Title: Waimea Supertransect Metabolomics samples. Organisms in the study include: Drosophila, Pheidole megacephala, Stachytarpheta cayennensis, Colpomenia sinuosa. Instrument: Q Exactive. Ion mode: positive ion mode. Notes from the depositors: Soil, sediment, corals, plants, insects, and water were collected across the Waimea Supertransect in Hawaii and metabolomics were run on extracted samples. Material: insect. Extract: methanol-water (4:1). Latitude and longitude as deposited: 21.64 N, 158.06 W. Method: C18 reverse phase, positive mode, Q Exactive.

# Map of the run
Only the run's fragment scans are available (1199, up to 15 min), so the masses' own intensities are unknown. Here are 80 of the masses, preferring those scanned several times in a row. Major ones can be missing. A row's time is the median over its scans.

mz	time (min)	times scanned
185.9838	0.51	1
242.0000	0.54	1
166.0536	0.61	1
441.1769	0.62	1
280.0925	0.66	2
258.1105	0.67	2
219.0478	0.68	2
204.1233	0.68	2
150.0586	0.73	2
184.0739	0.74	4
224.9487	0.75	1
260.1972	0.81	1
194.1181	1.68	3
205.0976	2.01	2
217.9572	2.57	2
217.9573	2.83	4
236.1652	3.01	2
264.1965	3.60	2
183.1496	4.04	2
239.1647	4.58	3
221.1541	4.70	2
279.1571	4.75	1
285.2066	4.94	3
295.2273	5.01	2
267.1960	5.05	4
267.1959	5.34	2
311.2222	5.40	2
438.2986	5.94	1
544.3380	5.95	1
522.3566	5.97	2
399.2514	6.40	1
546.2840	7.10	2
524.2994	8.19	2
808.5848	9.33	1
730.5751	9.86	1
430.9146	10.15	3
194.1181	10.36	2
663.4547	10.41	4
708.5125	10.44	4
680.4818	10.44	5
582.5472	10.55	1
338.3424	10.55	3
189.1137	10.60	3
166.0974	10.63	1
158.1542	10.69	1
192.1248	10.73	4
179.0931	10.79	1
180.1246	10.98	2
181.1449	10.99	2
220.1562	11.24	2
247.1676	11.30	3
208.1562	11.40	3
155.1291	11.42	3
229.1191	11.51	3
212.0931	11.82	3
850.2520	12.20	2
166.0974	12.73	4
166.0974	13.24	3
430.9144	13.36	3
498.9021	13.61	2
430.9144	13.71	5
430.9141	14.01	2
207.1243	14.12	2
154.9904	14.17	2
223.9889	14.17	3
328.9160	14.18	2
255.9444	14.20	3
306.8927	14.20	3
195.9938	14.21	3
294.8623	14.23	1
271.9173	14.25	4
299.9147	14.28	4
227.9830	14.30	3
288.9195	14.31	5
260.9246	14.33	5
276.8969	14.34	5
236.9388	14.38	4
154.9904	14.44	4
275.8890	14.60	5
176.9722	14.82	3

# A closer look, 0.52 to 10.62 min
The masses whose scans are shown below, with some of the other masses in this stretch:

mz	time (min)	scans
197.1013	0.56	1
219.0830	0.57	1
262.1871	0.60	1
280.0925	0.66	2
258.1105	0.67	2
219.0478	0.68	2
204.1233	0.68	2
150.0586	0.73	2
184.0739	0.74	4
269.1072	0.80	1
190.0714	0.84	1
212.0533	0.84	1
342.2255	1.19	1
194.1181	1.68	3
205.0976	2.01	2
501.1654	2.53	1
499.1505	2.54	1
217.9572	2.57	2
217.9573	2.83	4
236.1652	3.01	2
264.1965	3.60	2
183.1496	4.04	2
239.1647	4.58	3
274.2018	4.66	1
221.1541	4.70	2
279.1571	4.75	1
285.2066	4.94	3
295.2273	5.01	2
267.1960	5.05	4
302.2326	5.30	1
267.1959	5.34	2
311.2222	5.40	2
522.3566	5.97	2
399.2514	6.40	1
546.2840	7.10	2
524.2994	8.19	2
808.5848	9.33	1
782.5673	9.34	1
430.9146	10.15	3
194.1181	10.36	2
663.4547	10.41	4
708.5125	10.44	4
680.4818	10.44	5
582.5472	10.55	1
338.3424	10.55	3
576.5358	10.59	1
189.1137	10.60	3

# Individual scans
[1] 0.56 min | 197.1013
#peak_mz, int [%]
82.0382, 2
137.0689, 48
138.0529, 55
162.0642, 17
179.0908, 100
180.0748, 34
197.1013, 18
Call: [M+Na]+ of Arginine (C6H14N4O2); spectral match. N=C(N)NCCCC(N)C(=O)O.
Peaks:
  137.0689 C5H10N2NaO+ (CH4N2O lost)
  138.0529 C5H9NNaO2+ (CH5N3 lost)
  179.0908 C6H12N4NaO+ (H2O lost)
  180.0748 C6H11N3NaO2+ (NH3 lost)
  197.1013 C6H14N4NaO2+ precursor

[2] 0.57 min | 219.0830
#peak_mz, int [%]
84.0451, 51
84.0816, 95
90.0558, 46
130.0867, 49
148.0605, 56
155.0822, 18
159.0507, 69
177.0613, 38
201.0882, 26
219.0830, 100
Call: Comes out with scan 1, and together they fit one molecule, C6H14N4O2, as [M+Na]+ there and [M+2Na-H]+ here. Going by this scan only: Not annotated.

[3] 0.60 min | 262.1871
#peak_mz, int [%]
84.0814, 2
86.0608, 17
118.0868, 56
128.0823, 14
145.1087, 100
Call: By mass alone: 145.1087 C5H13N4O+, 128.0823 C5H10N3O+.

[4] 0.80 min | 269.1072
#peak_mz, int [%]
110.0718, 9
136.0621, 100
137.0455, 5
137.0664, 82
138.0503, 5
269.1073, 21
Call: Likely formula C10H13N5O4 ([M+H]+, ion C10H14N5O4+). What was isolated is the M+1 isotope of that ion.

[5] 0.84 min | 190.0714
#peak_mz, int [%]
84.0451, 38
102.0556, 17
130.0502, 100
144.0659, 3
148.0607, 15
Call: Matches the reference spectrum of N-acetyl-dl-glutamic acid. Formula C7H11NO5, ion [M+H]+, structure CC(O)=NC(CCC(=O)O)C(=O)O. Class: Organic acids and derivatives / Carboxylic acids and derivatives.
Peaks:
  84.0451 C4H6NO+ (C3H6O4 lost)
  102.0556 C4H8NO2+ (C3H4O3 lost)
  130.0502 C5H8NO3+ (C2H4O2 lost)
  144.0659 C6H10NO3+ (CH2O2 lost)
  148.0607 C5H10NO4+ (C2H2O lost)

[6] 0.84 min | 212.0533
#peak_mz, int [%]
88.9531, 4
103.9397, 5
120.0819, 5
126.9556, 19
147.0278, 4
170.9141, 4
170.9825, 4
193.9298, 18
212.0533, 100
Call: Comes out with scan 5, and together they fit one molecule, C7H11NO5, as [M+H]+ there and [M+Na]+ here. That would make the ion C7H11NNaO5+.

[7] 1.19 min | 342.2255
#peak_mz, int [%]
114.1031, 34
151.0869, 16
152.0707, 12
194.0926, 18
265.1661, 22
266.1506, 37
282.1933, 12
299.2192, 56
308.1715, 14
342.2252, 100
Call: Mass differences fit HNCO to 299.2192. By mass alone: 151.0869 C8H11N2O+, 114.1031 C5H12N3+.

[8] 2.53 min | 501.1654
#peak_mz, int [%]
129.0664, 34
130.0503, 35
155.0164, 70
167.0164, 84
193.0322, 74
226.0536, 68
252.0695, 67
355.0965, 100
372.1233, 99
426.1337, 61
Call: Ranked ion formulas (unconfirmed): C20H29N4O9S+, score 0.22. Mass differences fit C2H5NO2 to 426.1337, C5H7NO3 to 372.1233. By mass alone: 130.0503 C5H8NO3+, 129.0664 C5H9N2O2+.

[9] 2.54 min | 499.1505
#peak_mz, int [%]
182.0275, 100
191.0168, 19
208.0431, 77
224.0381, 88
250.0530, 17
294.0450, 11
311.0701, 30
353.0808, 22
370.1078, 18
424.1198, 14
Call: Ranked ion formulas (unconfirmed): C20H27N4O9S+, score 0.10. Mass differences fit C2H5NO2 to 424.1198, C5H7NO3 to 370.1078.

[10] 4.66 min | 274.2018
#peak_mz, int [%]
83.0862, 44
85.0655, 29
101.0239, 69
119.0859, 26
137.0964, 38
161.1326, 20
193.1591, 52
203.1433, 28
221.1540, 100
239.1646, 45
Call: Likely formula C14H24O4 ([M+NH4]+, ion C14H28NO4+).
Peaks:
  83.0862 C6H11+ (C8H17NO4 lost)
  85.0655 C5H9O+ (C9H19NO3 lost)
  101.0239 C4H5O3+ (C10H23NO lost)
  119.0859 C9H11+
  137.0964 C9H13O+
  161.1326 C12H17+
  193.1591 C13H21O+
  203.1433 C14H19O+
  221.1540 C14H21O2+ (2 H2O + NH3 lost)
  239.1646 C14H23O3+ (H2O + NH3 lost)
Chance of each structure for C14H24O4 [M+NH4]+:
  4-dec-9-enoxy-4-oxobutanoic acid, C=CCCCCCCCCOC(=O)CCC(=O)O: 14%
  not listed: 86%

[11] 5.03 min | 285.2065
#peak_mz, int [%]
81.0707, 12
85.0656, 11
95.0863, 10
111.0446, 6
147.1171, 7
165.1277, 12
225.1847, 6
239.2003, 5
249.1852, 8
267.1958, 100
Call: A weak lead: FA 16:2;O2, C16H28O4, [M+H]+.
Peaks:
  81.0707 C6H9+
  85.0656 C5H9O+
  95.0863 C7H11+ (C9H18O4 lost)
  111.0446 C6H7O2+ (C10H22O2 lost)
  147.1171 C11H15+
  165.1277 C11H17O+ (C5H12O3 lost)
  249.1852 C16H25O2+ (2 H2O lost)
  267.1958 C16H27O3+ (H2O lost)

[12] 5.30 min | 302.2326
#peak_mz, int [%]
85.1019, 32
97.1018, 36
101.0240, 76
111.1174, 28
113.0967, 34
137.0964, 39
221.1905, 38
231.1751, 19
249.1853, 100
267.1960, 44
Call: Tentatively Koninginin A, CCCCCCC1OC23OC1CCC2C(O)CCC3O or a related isomer (C16H28O4, [M+NH4]+).
Peaks:
  85.1019 C6H13+
  97.1018 C7H13+
  101.0240 C4H5O3+
  111.1174 C8H15+ (C8H17NO4 lost)
  113.0967 C7H13O+ (C9H19NO3 lost)
  137.0964 C9H13O+
  221.1905 C15H25O+
  231.1751 C16H23O+
  249.1853 C16H25O2+ (2 H2O + NH3 lost)
  267.1960 C16H27O3+ (H2O + NH3 lost)
Chance of each structure for C16H28O4 [M+NH4]+:
  Koninginin A, CCCCCCC1OC23OC1CCC2C(O)CCC3O: 27%
  not listed: 73%

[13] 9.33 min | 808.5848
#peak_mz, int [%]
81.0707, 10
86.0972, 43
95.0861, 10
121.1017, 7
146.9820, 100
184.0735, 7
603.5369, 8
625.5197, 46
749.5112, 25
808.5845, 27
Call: Likely formula C44H84NO8P ([M+Na]+, ion C44H84NNaO8P+). Likely class: Glycerophospholipids.
Peaks:
  81.0707 C6H9+
  86.0972 C5H12N+
  95.0861 C7H11+
  121.1017 C9H13+
  146.9820 C2H5NaO4P+
  749.5112 C41H75NaO8P+ (C3H9N lost)
  808.5845 C44H84NNaO8P+ precursor

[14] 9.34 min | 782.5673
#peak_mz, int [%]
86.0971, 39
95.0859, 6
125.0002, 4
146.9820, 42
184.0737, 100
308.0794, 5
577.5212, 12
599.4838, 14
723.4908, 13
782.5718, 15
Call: Best ion formula, uncertain: C42H82NNaO8P+.
Peaks:
  86.0971 C5H12N+
  95.0859 C7H11+
  146.9820 C2H5NaO4P+
  782.5718 C42H82NNaO8P+ precursor

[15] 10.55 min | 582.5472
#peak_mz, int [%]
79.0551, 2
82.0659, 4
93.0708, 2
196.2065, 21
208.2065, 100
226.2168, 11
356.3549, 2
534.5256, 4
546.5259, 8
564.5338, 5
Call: A weak lead: Cer 36:1;O3, C36H71NO4, [M+H]+.
Peaks:
  196.2065 C13H26N+
  208.2065 C14H26N+
  226.2168 C14H28NO+
  534.5256 C35H68NO2+ (CH4O2 lost)
  546.5259 C36H68NO2+ (2 H2O lost)

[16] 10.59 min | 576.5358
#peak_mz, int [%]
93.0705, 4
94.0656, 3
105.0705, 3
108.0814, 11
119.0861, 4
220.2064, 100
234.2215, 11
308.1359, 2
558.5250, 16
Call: Likely formula C37H69NO3 ([M+H]+, ion C37H70NO3+).
Peaks:
  108.0814 C7H10N+
  119.0861 C9H11+
  220.2064 C15H26N+
  558.5250 C37H68NO2+ (H2O lost)

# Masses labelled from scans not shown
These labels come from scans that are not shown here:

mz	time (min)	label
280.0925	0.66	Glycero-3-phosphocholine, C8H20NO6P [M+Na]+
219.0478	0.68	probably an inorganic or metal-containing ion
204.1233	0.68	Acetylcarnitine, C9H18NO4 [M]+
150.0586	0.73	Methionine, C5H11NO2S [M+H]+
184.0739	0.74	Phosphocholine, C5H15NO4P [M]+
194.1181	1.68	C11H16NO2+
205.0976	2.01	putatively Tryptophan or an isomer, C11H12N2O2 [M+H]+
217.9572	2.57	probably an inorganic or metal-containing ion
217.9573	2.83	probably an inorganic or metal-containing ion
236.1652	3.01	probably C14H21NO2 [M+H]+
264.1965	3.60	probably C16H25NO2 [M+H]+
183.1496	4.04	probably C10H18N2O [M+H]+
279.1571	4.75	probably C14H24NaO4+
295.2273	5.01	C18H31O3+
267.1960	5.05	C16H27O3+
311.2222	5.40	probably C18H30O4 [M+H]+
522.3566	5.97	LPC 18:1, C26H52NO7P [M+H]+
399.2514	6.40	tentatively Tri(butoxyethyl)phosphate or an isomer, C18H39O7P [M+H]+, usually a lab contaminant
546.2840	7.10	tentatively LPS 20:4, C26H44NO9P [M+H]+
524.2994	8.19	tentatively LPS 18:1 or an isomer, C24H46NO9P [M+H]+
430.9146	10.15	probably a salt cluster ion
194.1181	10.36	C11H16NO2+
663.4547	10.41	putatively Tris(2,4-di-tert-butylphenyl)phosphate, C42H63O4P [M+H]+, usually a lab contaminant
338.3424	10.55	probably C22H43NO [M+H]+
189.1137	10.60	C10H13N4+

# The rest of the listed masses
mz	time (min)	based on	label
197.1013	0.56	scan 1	putatively Arginine, C6H14N4O2 [M+Na]+
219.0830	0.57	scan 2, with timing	probably [M+2Na-H]+ of the molecule that gives 197.1013 (putatively Arginine)
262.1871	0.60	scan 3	unknown
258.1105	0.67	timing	probably [M+H]+ of the molecule that gives 280.0925 (Glycero-3-phosphocholine)
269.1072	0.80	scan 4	perhaps an isotope peak of C10H14N5O4+
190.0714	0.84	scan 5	putatively N-acetyl-dl-glutamic acid, C7H11NO5 [M+H]+
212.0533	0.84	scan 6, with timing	probably [M+Na]+ of the molecule that gives 190.0714 (putatively N-acetyl-dl-glutamic acid)
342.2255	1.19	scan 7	unknown
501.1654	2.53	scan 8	unknown
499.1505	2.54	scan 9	unknown
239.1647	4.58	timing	probably [M+H-H2O]+ of the molecule that gives 274.2018 (C14H24O4)
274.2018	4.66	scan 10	probably C14H24O4 [M+NH4]+
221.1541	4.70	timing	probably [M+H-2H2O]+ of the molecule that gives 274.2018 (C14H24O4)
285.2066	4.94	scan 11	tentatively FA 16:2;O2, C16H28O4 [M+H]+
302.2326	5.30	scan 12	tentatively Koninginin A or an isomer, C16H28O4 [M+NH4]+
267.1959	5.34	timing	probably [M+H-H2O]+ of the molecule that gives 302.2326 (tentatively Koninginin A or an isomer)
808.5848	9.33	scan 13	probably C44H84NO8P [M+Na]+
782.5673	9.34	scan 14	tentatively C42H82NNaO8P+
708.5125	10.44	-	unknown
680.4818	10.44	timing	probably [M+NH4]+ of the molecule that gives 663.4547 (putatively Tris(2,4-di-tert-butylphenyl)phosphate), usually a lab contaminant
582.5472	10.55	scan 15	tentatively Cer 36:1;O3, C36H71NO4 [M+H]+
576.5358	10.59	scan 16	probably C37H69NO3 [M+H]+

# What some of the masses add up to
- At 0.56 min, 2 masses probably come from one molecule, putatively Arginine (C6H14N4O2): 197.1013 [M+Na]+ and 219.0830 [M+2Na-H]+.
- At 0.66 min, 2 masses probably come from one molecule, Glycero-3-phosphocholine (C8H20NO6P): 280.0925 [M+Na]+ and 258.1105 [M+H]+.
- At 0.84 min, 2 masses probably come from one molecule, putatively N-acetyl-dl-glutamic acid (C7H11NO5): 190.0714 [M+H]+ and 212.0533 [M+Na]+.
- At 4.66 min, 3 masses probably come from one molecule, C14H24O4: 274.2018 [M+NH4]+, 239.1647 [M+H-H2O]+ and 221.1541 [M+H-2H2O]+.
- At 5.30 min, 2 masses probably come from one molecule, tentatively Koninginin A or an isomer (C16H28O4): 302.2326 [M+NH4]+ and 267.1959 [M+H-H2O]+.
- At 10.41 min, 2 masses probably come from one molecule, putatively Tris(2,4-di-tert-butylphenyl)phosphate (C42H63O4P), usually a lab contaminant: 663.4547 [M+H]+ and 680.4818 [M+NH4]+.